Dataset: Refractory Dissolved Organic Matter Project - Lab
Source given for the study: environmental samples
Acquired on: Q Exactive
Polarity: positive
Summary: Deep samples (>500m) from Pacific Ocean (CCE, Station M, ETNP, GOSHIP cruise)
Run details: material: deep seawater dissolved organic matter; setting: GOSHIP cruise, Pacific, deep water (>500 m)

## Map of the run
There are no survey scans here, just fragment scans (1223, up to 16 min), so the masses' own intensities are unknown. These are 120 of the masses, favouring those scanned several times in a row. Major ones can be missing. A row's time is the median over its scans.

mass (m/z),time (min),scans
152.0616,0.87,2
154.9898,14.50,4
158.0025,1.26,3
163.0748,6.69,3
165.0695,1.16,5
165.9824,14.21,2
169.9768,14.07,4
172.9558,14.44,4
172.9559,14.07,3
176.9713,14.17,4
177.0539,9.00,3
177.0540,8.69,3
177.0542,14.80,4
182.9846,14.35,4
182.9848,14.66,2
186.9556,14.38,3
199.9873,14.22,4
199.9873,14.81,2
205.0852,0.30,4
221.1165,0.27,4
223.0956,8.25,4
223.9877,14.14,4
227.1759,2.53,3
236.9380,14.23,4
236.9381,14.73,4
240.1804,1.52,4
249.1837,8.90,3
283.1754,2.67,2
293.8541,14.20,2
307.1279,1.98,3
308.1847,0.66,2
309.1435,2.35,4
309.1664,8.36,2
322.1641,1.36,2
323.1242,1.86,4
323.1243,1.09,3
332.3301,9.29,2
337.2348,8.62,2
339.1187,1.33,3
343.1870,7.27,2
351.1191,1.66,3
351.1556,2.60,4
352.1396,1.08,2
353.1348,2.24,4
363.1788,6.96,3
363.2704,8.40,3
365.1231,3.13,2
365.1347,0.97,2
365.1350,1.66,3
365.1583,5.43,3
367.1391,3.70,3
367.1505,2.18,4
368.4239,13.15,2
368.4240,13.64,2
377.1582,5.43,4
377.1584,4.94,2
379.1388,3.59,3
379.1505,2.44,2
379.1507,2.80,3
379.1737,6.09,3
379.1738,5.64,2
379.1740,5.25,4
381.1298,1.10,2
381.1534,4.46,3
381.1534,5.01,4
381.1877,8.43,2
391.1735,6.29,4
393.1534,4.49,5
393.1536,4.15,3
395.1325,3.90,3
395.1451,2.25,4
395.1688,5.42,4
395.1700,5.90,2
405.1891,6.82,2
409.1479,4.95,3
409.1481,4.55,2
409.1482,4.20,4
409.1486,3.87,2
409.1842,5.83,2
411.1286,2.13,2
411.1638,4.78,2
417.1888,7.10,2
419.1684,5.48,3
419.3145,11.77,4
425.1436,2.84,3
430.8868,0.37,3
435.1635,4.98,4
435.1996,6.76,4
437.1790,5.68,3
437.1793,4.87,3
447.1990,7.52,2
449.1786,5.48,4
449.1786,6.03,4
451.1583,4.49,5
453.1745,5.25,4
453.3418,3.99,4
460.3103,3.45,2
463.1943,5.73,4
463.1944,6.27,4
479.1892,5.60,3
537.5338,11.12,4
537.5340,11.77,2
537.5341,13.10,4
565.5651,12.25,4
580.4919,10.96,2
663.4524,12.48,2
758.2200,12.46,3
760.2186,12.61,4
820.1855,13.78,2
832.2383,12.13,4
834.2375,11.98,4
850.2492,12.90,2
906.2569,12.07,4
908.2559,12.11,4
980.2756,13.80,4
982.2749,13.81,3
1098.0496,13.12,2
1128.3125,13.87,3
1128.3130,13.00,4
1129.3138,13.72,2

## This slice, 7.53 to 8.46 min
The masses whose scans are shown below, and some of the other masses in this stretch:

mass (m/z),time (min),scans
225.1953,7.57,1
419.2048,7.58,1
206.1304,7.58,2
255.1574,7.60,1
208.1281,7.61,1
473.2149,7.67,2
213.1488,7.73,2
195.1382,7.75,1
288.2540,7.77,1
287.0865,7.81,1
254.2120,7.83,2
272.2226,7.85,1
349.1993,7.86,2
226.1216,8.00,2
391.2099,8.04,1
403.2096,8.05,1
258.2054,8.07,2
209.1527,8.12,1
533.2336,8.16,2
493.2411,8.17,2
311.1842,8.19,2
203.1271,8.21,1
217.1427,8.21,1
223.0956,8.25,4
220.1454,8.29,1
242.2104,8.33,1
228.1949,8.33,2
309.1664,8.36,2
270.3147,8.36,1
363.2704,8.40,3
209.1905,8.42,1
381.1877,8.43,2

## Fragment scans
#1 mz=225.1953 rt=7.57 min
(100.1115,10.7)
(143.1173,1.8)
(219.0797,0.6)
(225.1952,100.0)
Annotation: Dicyclohexylurea, O=C(NC1CCCCC1)NC1CCCCC1; C13H24N2O, [M+H]+. No standard was run. (p = 0.94). Likely class: Organic carbonic acids and derivatives.
Fragment ions:
- 225.1952: precursor
- 143.1173: C7H15N2O+ (*NC(=O)NC1CCCCC1)
- 100.1115: C6H14N+ (*NC1CCCCC1)
Candidates for C13H24N2O [M+H]+, with the chance of each:
- Dicyclohexylurea, O=C(NC1CCCCC1)NC1CCCCC1 94%
- other 6%

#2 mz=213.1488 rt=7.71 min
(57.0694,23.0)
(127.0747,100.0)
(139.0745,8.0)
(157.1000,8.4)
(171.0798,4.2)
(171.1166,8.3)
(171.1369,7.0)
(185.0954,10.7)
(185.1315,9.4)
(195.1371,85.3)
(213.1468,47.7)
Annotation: Ion C12H21O3+, likely [M+H]+ of C12H20O3; structure open. (p = 0.94).
Fragment ions:
- 213.1468: precursor
- 195.1371: C12H19O2+
- 171.1369: C10H19O2+
- 139.0745: C8H11O2+
- 127.0747: C7H11O2+
- 57.0694: C4H9+

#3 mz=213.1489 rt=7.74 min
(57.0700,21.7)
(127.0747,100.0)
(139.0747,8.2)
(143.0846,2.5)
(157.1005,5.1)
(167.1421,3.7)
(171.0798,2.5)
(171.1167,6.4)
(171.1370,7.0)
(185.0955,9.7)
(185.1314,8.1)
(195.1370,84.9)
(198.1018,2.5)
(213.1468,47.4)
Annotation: Ion C12H21O3+, likely [M+H]+ of C12H20O3; structure open. (p = 0.94).
Fragment ions:
- 213.1468: precursor
- 195.1370: C12H19O2+
- 171.1370: C10H19O2+
- 139.0747: C8H11O2+
- 127.0747: C7H11O2+
- 57.0700: C4H9+

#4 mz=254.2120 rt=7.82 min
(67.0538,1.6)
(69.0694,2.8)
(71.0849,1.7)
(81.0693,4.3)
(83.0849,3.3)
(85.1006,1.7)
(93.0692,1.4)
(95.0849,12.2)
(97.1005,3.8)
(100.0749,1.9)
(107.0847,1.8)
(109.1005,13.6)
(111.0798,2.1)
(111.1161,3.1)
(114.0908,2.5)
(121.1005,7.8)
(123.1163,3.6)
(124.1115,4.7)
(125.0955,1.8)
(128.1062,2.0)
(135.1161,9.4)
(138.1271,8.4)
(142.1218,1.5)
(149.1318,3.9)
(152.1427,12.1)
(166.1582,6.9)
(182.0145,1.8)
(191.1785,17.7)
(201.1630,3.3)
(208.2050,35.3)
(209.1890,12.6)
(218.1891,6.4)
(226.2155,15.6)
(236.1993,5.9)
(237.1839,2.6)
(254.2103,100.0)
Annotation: Composition C15H28NO2+; not identified further. (p = 0.99).
Fragment ions:
- 254.2103: precursor
- 237.1839: C15H25O2+
- 236.1993: C15H26NO+
- 226.2155: C14H28NO+
- 218.1891: C15H24N+
- 209.1890: C14H25O+
- 208.2050: C14H26N+
- 201.1630: C15H21+
- 191.1785: C14H23+
- 166.1582: C11H20N+
- 152.1427: C10H18N+
- 149.1318: C11H17+
- 142.1218: C8H16NO+
- 138.1271: C9H16N+
- 135.1161: C10H15+
- 128.1062: C7H14NO+
- 125.0955: C8H13O+
- 124.1115: C8H14N+
- 123.1163: C9H15+
- 121.1005: C9H13+
- 114.0908: C6H12NO+
- 111.1161: C8H15+
- 111.0798: C7H11O+
- 109.1005: C8H13+
- 107.0847: C8H11+
- 100.0749: C5H10NO+
- 97.1005: C7H13+
- 95.0849: C7H11+
- 85.1006: C6H13+
- 83.0849: C6H11+
- 81.0693: C6H9+
- 71.0849: C5H11+
- 69.0694: C5H9+
- 67.0538: C5H7+

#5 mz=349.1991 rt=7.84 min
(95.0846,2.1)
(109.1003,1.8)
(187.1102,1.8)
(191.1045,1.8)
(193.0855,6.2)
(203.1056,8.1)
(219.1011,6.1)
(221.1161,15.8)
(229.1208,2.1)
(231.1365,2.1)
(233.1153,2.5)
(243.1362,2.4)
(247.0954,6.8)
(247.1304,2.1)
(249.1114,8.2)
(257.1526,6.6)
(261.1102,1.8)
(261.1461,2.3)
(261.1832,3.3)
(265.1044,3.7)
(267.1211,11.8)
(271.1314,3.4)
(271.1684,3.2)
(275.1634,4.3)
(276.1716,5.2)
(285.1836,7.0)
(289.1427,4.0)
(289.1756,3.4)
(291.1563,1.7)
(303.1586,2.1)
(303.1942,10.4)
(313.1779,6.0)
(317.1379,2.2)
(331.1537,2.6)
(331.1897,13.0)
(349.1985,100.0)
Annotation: Composition C20H29O5+; not identified further. (p = 1.00).
Fragment ions:
- 349.1985: precursor
- 331.1897: C20H27O4+
- 313.1779: C20H25O3+
- 303.1942: C19H27O3+
- 303.1586: C18H23O4+
- 289.1427: C17H21O4+
- 285.1836: C19H25O2+
- 276.1716: C17H24O3+•
- 275.1634: C17H23O3+
- 271.1684: C18H23O2+
- 271.1314: C17H19O3+
- 267.1211: C14H19O5+
- 261.1832: C17H25O2+
- 261.1461: C16H21O3+
- 261.1102: C15H17O4+
- 257.1526: C17H21O2+
- 249.1114: C14H17O4+
- 247.0954: C14H15O4+
- 243.1362: C16H19O2+
- 233.1153: C14H17O3+
- 231.1365: C15H19O2+
- 229.1208: C15H17O2+
- 221.1161: C13H17O3+
- 219.1011: C13H15O3+
- 203.1056: C13H15O2+
- 193.0855: C11H13O3+
- 187.1102: C13H15O+
- 109.1003: C8H13+
- 95.0846: C7H11+

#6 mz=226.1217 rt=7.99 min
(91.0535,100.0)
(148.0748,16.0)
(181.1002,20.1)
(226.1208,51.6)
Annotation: Ion C15H16NO+, likely [M+H]+ of C15H15NO; structure open. (p = 0.99).
Fragment ions:
- 226.1208: precursor
- 181.1002: C14H13+
- 148.0748: C9H10NO+
- 91.0535: C7H7+
Candidates for C15H15NO [M+H]+, with the chance of each:
- N,N-dibenzylformamide, O=CN(Cc1ccccc1)Cc1ccccc1 35%
- N-Benzyl-2-phenylacetamide, O=C(Cc1ccccc1)NCc1ccccc1 12%
- other 53%

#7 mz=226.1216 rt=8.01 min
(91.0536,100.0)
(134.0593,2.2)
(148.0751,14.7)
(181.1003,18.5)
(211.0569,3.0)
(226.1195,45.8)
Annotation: Ion C15H16NO+, likely [M+H]+ of C15H15NO; structure open. (p = 0.99).
Fragment ions:
- 226.1195: precursor
- 181.1003: C14H13+
- 148.0751: C9H10NO+
- 91.0536: C7H7+
Candidates for C15H15NO [M+H]+, with the chance of each:
- N,N-dibenzylformamide, O=CN(Cc1ccccc1)Cc1ccccc1 35%
- N-Benzyl-2-phenylacetamide, O=C(Cc1ccccc1)NCc1ccccc1 12%
- other 53%

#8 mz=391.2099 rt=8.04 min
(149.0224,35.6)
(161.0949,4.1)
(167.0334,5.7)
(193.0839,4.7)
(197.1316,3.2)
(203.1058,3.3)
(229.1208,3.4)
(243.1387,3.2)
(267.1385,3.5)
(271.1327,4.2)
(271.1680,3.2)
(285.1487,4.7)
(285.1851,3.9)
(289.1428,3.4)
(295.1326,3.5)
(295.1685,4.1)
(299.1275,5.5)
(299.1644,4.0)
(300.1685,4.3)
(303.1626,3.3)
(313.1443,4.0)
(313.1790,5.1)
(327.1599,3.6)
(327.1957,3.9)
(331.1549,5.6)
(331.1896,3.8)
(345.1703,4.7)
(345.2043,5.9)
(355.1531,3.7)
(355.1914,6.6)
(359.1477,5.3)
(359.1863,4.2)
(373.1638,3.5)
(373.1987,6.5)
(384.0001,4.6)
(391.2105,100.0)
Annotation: Composition C22H31O6+; not identified further.

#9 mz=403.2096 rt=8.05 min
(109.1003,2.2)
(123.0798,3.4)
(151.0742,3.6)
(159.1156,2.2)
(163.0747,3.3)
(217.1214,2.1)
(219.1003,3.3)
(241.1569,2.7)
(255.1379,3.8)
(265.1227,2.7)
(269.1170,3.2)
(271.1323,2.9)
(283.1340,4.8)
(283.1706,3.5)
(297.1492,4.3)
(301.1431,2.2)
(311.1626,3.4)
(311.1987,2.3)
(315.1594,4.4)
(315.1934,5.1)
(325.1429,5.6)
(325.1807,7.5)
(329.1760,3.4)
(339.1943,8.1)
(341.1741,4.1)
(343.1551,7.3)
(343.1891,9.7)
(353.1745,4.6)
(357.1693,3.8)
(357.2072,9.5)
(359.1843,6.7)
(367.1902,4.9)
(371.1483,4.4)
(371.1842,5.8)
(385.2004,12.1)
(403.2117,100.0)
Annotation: Composition C23H31O6+; not identified further. (p = 0.93).
Fragment ions:
- 403.2117: precursor
- 385.2004: C23H29O5+
- 371.1842: C22H27O5+
- 359.1843: C21H27O5+
- 343.1891: C21H27O4+
- 341.1741: C21H25O4+
- 339.1943: C22H27O3+
- 325.1429: C20H21O4+
- 315.1934: C20H27O3+
- 311.1987: C21H27O2+
- 311.1626: C20H23O3+
- 271.1323: C17H19O3+
- 241.1569: C17H21O+
- 219.1003: C13H15O3+
- 217.1214: C14H17O2+
- 163.0747: C10H11O2+
- 159.1156: C12H15+
- 151.0742: C9H11O2+
- 123.0798: C8H11O+
- 109.1003: C8H13+

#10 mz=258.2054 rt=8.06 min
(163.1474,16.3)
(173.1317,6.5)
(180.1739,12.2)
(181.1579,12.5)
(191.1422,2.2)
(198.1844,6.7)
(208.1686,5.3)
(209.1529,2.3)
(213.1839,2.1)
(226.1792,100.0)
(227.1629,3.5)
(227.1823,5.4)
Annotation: Ion C14H28NO3+, likely [M+H]+ of C14H27NO3; structure open. (p = 0.97). Likely class: Fatty Acyls.
Fragment ions:
- 226.1792: C13H24NO2+
- 208.1686: C13H22NO+
- 198.1844: C12H24NO+
- 181.1579: C12H21O+
- 180.1739: C12H22N+
- 173.1317: C13H17+
- 163.1474: C12H19+
Candidates for C14H27NO3 [M+H]+, with the chance of each:
- COC(=O)CCCCCCCCCCCC(N)=O (in silico) 9%
- 14-amino-14-oxotetradecanoic acid, NC(=O)CCCCCCCCCCCCC(=O)O (in silico) 3%
- other 88%

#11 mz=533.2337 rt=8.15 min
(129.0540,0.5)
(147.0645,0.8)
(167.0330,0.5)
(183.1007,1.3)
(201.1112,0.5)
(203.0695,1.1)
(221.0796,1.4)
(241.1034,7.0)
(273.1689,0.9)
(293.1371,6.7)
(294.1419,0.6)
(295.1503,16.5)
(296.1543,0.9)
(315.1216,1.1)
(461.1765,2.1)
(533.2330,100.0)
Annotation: Ion C26H38NaO10+, likely [M+Na]+ of C26H38O10; structure open. (p = 0.98).
Fragment ions:
- 533.2330: precursor
- 315.1216: C18H19O5+
- 295.1503: C14H24NaO5+
- 293.1371: C16H21O5+
- 273.1689: C14H25O5+
- 241.1034: C10H18NaO5+
- 221.0796: C12H13O4+
- 203.0695: C12H11O3+
- 183.1007: C10H15O3+
- 147.0645: C6H11O4+

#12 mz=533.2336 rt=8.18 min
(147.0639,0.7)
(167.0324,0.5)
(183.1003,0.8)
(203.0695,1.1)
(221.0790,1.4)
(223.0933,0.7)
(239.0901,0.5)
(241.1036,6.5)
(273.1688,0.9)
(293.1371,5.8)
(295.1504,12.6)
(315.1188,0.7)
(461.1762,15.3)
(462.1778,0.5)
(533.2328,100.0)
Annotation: Ion C26H38NaO10+, likely [M+Na]+ of C26H38O10; structure open. (p = 0.98).
Fragment ions:
- 533.2328: precursor
- 461.1762: C22H30NaO9+
- 315.1188: C16H20NaO5+
- 295.1504: C14H24NaO5+
- 293.1371: C16H21O5+
- 273.1688: C14H25O5+
- 241.1036: C10H18NaO5+
- 223.0933: C10H16NaO4+
- 221.0790: C12H13O4+
- 203.0695: C12H11O3+
- 183.1003: C10H15O3+
- 147.0639: C6H11O4+

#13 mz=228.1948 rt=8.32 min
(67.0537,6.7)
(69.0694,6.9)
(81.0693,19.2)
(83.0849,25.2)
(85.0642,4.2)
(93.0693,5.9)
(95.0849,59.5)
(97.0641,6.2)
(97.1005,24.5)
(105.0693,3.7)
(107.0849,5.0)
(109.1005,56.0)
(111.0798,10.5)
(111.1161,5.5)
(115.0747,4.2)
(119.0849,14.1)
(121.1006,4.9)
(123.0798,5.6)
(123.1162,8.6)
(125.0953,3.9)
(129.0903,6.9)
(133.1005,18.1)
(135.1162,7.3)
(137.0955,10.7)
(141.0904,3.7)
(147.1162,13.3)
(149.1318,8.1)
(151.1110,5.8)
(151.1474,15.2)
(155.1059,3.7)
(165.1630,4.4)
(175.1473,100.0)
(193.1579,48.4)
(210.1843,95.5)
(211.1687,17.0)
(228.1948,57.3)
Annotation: Composition C13H26NO2+; not identified further. (p = 1.00). Likely class: Fatty Acyls.
Fragment ions:
- 228.1948: precursor
- 211.1687: C13H23O2+
- 210.1843: C13H24NO+
- 193.1579: C13H21O+
- 175.1473: C13H19+
- 165.1630: C12H21+
- 151.1474: C11H19+
- 151.1110: C10H15O+
- 149.1318: C11H17+
- 147.1162: C11H15+
- 135.1162: C10H15+
- 133.1005: C10H13+
- 129.0903: C7H13O2+
- 123.1162: C9H15+
- 123.0798: C8H11O+
- 121.1006: C9H13+
- 119.0849: C9H11+
- 115.0747: C6H11O2+
- 111.1161: C8H15+
- 111.0798: C7H11O+
- 109.1005: C8H13+
- 107.0849: C8H11+
- 97.1005: C7H13+
- 97.0641: C6H9O+
- 95.0849: C7H11+
- 93.0693: C7H9+
- 85.0642: C5H9O+
- 83.0849: C6H11+
- 81.0693: C6H9+
- 69.0694: C5H9+
- 67.0537: C5H7+

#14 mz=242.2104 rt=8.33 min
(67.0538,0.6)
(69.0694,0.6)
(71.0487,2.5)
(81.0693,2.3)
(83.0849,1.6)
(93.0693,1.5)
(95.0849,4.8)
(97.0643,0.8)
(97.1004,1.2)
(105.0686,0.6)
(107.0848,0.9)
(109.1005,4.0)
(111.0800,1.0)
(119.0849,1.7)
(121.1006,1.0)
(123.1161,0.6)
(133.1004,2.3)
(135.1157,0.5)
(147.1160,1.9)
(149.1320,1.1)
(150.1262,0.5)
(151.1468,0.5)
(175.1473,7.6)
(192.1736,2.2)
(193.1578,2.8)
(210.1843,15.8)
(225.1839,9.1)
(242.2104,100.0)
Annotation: Composition C14H28NO2+; not identified further. (p = 1.00).
Fragment ions:
- 242.2104: precursor
- 225.1839: C14H25O2+
- 210.1843: C13H24NO+
- 193.1578: C13H21O+
- 192.1736: C13H22N+
- 175.1473: C13H19+
- 149.1320: C11H17+
- 147.1160: C11H15+
- 133.1004: C10H13+
- 123.1161: C9H15+
- 121.1006: C9H13+
- 119.0849: C9H11+
- 111.0800: C7H11O+
- 109.1005: C8H13+
- 107.0848: C8H11+
- 97.1004: C7H13+
- 97.0643: C6H9O+
- 95.0849: C7H11+
- 93.0693: C7H9+
- 83.0849: C6H11+
- 81.0693: C6H9+
- 71.0487: C4H7O+

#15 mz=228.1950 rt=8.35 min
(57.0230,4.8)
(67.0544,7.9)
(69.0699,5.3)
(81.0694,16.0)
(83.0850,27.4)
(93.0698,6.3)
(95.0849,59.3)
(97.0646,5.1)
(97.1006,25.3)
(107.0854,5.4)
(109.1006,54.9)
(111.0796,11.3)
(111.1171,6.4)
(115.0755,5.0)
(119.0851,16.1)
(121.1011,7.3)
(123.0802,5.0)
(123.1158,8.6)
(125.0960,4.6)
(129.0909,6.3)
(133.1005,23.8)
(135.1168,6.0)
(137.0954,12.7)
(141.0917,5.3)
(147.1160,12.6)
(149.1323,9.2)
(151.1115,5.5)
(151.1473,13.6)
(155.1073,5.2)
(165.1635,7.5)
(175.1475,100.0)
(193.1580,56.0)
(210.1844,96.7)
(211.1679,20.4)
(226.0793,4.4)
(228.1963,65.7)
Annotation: Composition C13H26NO2+; not identified further. (p = 1.00). Likely class: Fatty Acyls.
Fragment ions:
- 228.1963: precursor
- 211.1679: C13H23O2+
- 210.1844: C13H24NO+
- 193.1580: C13H21O+
- 175.1475: C13H19+
- 165.1635: C12H21+
- 151.1473: C11H19+
- 151.1115: C10H15O+
- 149.1323: C11H17+
- 147.1160: C11H15+
- 135.1168: C10H15+
- 133.1005: C10H13+
- 129.0909: C7H13O2+
- 125.0960: C8H13O+
- 123.1158: C9H15+
- 123.0802: C8H11O+
- 121.1011: C9H13+
- 119.0851: C9H11+
- 115.0755: C6H11O2+
- 111.1171: C8H15+
- 111.0796: C7H11O+
- 109.1006: C8H13+
- 107.0854: C8H11+
- 97.1006: C7H13+
- 97.0646: C6H9O+
- 95.0849: C7H11+
- 93.0698: C7H9+
- 83.0850: C6H11+
- 81.0694: C6H9+
- 69.0699: C5H9+
- 67.0544: C5H7+

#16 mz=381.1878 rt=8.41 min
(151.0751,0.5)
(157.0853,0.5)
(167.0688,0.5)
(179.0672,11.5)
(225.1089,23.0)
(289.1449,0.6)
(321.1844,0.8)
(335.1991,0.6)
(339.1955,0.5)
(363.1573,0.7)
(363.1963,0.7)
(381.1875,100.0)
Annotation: Ion C18H30NaO7+, likely [M+Na]+ of C18H30O7; structure open. (p = 0.98).
Fragment ions:
- 381.1875: precursor
- 225.1089: C10H18NaO4+
- 179.0672: C8H12NaO3+

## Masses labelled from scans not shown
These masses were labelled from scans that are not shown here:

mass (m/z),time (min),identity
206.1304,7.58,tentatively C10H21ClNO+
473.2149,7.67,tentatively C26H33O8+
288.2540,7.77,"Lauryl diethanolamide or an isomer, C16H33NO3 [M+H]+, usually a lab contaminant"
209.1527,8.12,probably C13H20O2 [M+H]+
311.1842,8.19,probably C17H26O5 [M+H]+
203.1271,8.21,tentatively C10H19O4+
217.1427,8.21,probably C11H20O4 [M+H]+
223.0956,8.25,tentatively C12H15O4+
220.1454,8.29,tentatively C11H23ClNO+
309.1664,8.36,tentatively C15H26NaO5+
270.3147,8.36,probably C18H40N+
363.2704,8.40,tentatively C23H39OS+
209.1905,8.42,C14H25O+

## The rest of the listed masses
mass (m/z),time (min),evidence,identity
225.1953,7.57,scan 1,"Dicyclohexylurea, C13H24N2O [M+H]+, usually a lab contaminant"
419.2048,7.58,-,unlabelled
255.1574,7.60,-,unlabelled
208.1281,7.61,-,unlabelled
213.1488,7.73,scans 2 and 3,probably C12H20O3 [M+H]+
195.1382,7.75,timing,probably [M+H-H2O]+ of the molecule that gives 213.1488 (C12H20O3)
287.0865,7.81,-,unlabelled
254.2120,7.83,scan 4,C15H28NO2+
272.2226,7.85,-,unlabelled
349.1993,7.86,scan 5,C20H29O5+
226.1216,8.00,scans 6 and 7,probably C15H15NO [M+H]+
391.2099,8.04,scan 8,probably C22H31O6+
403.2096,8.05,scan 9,C23H31O6+
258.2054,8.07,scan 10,probably C14H27NO3 [M+H]+
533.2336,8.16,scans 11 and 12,probably C26H38O10 [M+Na]+
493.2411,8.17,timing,probably [M+H-H2O]+ of the molecule that gives 533.2336 (C26H38O10)
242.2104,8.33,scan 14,C14H28NO2+
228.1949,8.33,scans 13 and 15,C13H26NO2+
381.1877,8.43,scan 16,probably C18H30O7 [M+Na]+

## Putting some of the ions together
- At 7.73 min, 2 masses probably come from one molecule, C12H20O3: 213.1488 [M+H]+ and 195.1382 [M+H-H2O]+.
- At 8.16 min, 2 masses probably come from one molecule, C26H38O10: 533.2336 [M+Na]+ and 493.2411 [M+H-H2O]+.